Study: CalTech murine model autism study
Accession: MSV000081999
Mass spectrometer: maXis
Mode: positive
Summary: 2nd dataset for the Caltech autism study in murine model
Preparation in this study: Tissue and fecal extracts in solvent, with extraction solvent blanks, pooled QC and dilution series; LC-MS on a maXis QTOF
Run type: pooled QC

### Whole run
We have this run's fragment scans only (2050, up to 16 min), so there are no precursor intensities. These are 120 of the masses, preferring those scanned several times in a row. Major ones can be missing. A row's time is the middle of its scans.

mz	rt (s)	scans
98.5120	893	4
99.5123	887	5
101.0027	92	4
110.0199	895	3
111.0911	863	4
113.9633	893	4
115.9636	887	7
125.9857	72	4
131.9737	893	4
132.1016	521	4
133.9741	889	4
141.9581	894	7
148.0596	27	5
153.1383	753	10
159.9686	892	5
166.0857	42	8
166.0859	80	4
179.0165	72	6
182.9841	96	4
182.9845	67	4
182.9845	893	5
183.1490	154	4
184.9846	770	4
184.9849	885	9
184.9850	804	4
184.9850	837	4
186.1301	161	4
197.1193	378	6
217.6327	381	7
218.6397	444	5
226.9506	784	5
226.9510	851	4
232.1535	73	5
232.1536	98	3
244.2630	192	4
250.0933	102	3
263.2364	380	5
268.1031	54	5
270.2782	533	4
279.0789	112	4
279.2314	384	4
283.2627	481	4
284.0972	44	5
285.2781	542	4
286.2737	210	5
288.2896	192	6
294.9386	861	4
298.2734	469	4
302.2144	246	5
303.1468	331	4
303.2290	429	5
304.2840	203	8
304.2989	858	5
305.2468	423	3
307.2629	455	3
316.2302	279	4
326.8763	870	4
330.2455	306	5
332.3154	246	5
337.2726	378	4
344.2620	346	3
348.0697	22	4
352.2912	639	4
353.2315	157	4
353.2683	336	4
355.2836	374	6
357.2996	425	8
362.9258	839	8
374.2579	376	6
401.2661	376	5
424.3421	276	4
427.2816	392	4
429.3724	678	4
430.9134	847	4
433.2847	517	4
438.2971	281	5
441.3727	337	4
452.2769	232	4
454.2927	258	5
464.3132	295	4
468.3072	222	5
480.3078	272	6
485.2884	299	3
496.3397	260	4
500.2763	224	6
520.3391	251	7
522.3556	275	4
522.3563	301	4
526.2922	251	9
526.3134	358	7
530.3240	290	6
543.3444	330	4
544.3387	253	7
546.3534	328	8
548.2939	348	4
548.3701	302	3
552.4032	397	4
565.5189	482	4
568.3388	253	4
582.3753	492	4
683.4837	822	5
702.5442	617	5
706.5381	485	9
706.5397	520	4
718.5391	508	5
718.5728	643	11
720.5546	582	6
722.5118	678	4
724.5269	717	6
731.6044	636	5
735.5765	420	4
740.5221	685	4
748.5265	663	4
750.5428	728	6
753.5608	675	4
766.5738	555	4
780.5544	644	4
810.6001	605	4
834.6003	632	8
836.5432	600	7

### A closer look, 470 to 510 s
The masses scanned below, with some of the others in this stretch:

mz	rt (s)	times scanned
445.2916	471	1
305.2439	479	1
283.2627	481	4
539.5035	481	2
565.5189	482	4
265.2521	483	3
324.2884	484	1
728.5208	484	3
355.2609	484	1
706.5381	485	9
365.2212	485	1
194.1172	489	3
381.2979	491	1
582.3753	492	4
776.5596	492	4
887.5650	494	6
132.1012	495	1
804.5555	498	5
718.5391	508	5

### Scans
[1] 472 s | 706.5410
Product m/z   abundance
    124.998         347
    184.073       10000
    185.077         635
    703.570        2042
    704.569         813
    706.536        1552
Ion C38H77NO8P+, likely [M+H]+ of C38H76NO8P; structure open. Estimated probability 1.00. Class: Glycerophospholipids.
Annotated peaks: m/z 184.073 C5H15NO4P+ | m/z 706.536 C38H77NO8P+ precursor

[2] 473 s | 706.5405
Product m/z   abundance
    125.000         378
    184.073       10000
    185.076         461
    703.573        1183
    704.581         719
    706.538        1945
Ion C38H77NO8P+, likely [M+H]+ of C38H76NO8P; structure open. Estimated probability 1.00. Class: Glycerophospholipids.
Annotated peaks: m/z 184.073 C5H15NO4P+ | m/z 706.538 C38H77NO8P+ precursor

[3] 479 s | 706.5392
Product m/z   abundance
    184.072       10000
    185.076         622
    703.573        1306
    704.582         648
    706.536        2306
Level 3: PC 30:0 | C38H76NO8P | [M+H]+.
Annotated peaks: m/z 184.072 C5H15NO4P+ | m/z 706.536 C38H77NO8P+ precursor

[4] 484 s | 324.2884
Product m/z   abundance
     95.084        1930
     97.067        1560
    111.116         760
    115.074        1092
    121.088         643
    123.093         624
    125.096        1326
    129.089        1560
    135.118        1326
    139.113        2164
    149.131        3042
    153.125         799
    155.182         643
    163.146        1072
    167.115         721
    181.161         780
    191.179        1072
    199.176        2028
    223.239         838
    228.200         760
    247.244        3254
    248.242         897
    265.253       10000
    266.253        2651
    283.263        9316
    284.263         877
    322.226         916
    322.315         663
Tentative composition C20H38NO2+. This scan alone may not settle the call.

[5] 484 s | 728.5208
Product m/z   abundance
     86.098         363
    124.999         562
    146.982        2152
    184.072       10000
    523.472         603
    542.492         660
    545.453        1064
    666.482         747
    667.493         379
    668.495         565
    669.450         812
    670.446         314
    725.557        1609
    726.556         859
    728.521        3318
Comes out with scan 3, and the two masses fit one molecule, C38H76NO8P, as [M+H]+ there and [M+Na]+ here. The ion is then C38H76NNaO8P+.
Annotated peaks: m/z 146.982 C2H5NaO4P+ | m/z 523.472 C33H63O4+ | m/z 542.492 C36H64NO2+ | m/z 545.453 C33H62NaO4+ | m/z 668.495 C36H72NNaO6P+ loss of C2H4O2 | m/z 728.521 C38H76NNaO8P+ precursor

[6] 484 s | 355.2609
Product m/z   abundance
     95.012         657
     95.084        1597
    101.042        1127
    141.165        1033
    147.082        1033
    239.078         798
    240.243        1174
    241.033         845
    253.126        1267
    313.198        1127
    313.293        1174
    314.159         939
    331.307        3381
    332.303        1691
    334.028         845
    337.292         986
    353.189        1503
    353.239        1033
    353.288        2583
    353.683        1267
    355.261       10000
Tentative composition C22H36NaO2+. This ion alone may not settle the call.

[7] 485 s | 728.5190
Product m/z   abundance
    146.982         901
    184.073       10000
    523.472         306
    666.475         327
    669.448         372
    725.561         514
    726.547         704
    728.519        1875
Comes out with scan 3, and together they fit one molecule, C38H76NO8P, as [M+H]+ there and [M+Na]+ here. That would make the ion C38H76NNaO8P+.
Annotated peaks: m/z 146.982 C2H5NaO4P+ | m/z 728.519 C38H76NNaO8P+ precursor

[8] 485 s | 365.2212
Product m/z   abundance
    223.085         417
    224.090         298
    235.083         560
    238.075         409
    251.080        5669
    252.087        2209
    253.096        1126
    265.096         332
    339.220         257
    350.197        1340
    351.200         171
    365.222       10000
Ion C23H29N2O2+, likely [M+H]+ of C23H28N2O2; structure open. This scan alone may not settle the call. Estimated probability 0.74.
Candidates for C23H28N2O2 [M+H]+, with the chance of each: 0.04 CCCCNc1ccc(N(C)CCCC)c2c1C(=O)c1ccccc1C2=O (in silico) | 0.03 1-(methylamino)-4-(octylamino)anthracene-9,10-dione, CCCCCCCCNc1ccc(NC)c2c1C(=O)c1ccccc1C2=O | 0.03 CC(C)CNc1ccc(N(C)CC(C)C)c2c1C(=O)c1ccccc1C2=O (in silico) | 0.90 something else
Annotated peaks: m/z 223.085 C14H11N2O+ | m/z 251.080 C15H11N2O2+ | m/z 253.096 C15H13N2O2+ | m/z 265.096 C16H13N2O2+ | m/z 350.197 C22H26N2O2+• | m/z 365.222 C23H29N2O2+ precursor

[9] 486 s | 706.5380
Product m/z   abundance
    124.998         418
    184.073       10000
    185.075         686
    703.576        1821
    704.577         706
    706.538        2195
PC 30:0, C38H76NO8P, [M+H]+; phosphatidylcholine by its class-specific fragments.
Annotated peaks: m/z 184.073 C5H15NO4P+ | m/z 706.538 C38H77NO8P+ precursor

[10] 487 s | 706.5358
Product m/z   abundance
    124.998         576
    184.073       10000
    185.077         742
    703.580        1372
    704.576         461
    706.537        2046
[M+H]+ of PC 30:0, C38H76NO8P (rule-based lipid annotation).
Annotated peaks: m/z 184.073 C5H15NO4P+ | m/z 706.537 C38H77NO8P+ precursor

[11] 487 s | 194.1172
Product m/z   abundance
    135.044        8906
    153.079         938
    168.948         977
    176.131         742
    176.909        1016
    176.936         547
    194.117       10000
Ion formula C11H16NO2+; adduct and structure open. Estimated probability 0.98.
Annotated peaks: m/z 135.044 C8H7O2+ loss of C3H9N | m/z 194.117 C11H16NO2+ precursor

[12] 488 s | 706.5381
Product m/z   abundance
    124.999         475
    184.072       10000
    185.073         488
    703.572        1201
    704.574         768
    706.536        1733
PC 30:0, C38H76NO8P, [M+H]+; phosphatidylcholine by its class-specific fragments.
Annotated peaks: m/z 124.999 C2H6O4P+ | m/z 184.072 C5H15NO4P+ | m/z 706.536 C38H77NO8P+ precursor

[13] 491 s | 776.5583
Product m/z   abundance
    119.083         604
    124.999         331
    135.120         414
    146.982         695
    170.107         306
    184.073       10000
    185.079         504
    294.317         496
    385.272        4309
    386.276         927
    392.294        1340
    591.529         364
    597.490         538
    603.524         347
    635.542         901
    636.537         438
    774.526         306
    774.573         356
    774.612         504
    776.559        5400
Ion formula C45H79NO7P+; adduct and structure open. Estimated probability 1.00. Class: Glycerophospholipids.
Annotated peaks: m/z 184.073 C5H15NO4P+ | m/z 392.294 C27H38NO+ | m/z 776.559 C45H79NO7P+ precursor

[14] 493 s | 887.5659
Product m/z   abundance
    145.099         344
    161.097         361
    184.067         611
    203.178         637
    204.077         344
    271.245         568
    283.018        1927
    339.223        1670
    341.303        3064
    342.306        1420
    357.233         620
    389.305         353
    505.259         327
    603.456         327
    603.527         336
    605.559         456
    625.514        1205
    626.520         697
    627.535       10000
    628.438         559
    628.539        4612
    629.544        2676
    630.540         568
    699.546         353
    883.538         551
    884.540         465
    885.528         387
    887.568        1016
Ion C47H84O13P+, likely [M+H]+ of C47H83O13P; structure open. Estimated probability 0.91. Class: Glycerophospholipids.
Annotated peaks: m/z 203.178 C15H23+ | m/z 625.514 C34H74O7P+ | m/z 627.535 C41H71O4+ | m/z 887.568 C47H84O13P+ precursor

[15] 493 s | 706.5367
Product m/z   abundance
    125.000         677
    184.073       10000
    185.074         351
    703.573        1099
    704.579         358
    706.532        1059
Level 3: PC 30:0 | C38H76NO8P | [M+H]+.
Annotated peaks: m/z 125.000 C2H6O4P+ | m/z 184.073 C5H15NO4P+ | m/z 706.532 C38H77NO8P+ precursor

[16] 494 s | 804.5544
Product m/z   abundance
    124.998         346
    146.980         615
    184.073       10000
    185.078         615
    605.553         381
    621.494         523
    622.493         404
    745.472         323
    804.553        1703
Lipid PC 38:7 (C46H78NO8P, [M+H]+); chains and positions are not fixed. Estimated probability 0.92.
Annotated peaks: m/z 184.073 C5H15NO4P+ | m/z 622.493 C37H69NO4P+ | m/z 804.553 C46H79NO8P+ precursor

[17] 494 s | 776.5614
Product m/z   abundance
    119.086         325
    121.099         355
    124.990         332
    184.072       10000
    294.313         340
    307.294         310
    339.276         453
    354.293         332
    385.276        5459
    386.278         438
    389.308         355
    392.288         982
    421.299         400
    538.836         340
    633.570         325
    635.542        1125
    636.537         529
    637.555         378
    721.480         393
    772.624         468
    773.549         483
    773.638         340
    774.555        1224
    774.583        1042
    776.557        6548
Ion formula C45H79NO7P+; adduct and structure open. Estimated probability 1.00. Class: Glycerophospholipids.
Annotated peaks: m/z 184.072 C5H15NO4P+ | m/z 385.276 C28H35N+• | m/z 776.557 C45H79NO7P+ precursor

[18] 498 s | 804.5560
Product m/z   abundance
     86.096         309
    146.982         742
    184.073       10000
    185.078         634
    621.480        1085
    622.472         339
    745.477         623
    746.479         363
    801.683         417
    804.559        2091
Lipid PC 38:7 (C46H78NO8P, [M+H]+); chains and positions are not fixed. Estimated probability 0.91.
Annotated peaks: m/z 184.073 C5H15NO4P+ | m/z 745.477 C43H70O8P+ loss of C3H9N | m/z 804.559 C46H79NO8P+ precursor

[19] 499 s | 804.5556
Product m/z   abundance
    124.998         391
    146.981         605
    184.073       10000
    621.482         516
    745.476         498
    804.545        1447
Lipid PC 38:7 (C46H78NO8P, [M+H]+); chains and positions are not fixed. Estimated probability 0.93.
Annotated peaks: m/z 184.073 C5H15NO4P+ | m/z 621.482 C34H70O7P+ | m/z 804.545 C46H79NO8P+ precursor

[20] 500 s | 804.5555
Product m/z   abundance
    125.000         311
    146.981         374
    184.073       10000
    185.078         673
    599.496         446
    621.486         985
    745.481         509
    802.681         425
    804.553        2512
Lipid PC 38:7 (C46H78NO8P, [M+H]+); chains and positions are not fixed. Estimated probability 0.92.
Annotated peaks: m/z 184.073 C5H15NO4P+ | m/z 745.481 C43H70O8P+ loss of C3H9N | m/z 804.553 C46H79NO8P+ precursor

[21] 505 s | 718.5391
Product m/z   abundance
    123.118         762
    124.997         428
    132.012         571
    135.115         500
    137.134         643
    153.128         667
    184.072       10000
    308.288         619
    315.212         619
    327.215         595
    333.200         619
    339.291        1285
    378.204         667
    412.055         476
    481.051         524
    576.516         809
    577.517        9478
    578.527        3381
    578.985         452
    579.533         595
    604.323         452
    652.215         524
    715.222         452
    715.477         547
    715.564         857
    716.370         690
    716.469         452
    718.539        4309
Ion formula C39H77NO8P+; adduct and structure open. Estimated probability 1.00. Class: Glycerophospholipids.
Annotated peaks: m/z 153.128 C10H17O+ | m/z 184.072 C5H15NO4P+ | m/z 327.215 C18H31O5+ | m/z 339.291 C24H37N+• | m/z 577.517 C37H69O4+ | m/z 578.527 C33H73NO4P+ | m/z 718.539 C39H77NO8P+ precursor

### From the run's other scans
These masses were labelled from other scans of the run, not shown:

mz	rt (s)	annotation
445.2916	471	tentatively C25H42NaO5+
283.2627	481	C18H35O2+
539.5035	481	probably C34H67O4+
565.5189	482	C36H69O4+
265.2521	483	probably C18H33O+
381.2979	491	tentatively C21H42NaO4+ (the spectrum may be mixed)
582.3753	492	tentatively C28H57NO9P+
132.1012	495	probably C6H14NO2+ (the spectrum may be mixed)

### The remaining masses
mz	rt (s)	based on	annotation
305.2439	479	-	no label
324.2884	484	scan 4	tentatively C20H38NO2+
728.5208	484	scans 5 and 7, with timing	probably [M+Na]+ of the molecule that gives 706.5381 (PC 30:0)
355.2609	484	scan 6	tentatively C22H36NaO2+
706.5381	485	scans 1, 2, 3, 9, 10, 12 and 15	PC 30:0, C38H76NO8P [M+H]+
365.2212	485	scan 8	probably C23H28N2O2 [M+H]+
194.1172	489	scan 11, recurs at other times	C11H16NO2+ (perhaps background, or a peak's tail)
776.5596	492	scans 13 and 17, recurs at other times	C45H79NO7P+ (perhaps background, or a peak's tail)
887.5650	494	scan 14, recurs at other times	probably C47H83O13P [M+H]+ (perhaps background, or a peak's tail)
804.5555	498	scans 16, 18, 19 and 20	PC 38:7, C46H78NO8P [M+H]+
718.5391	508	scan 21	C39H77NO8P+

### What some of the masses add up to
- At 485 s, 2 masses probably come from one molecule, PC 30:0 (C38H76NO8P): 706.5381 [M+H]+ and 728.5208 [M+Na]+.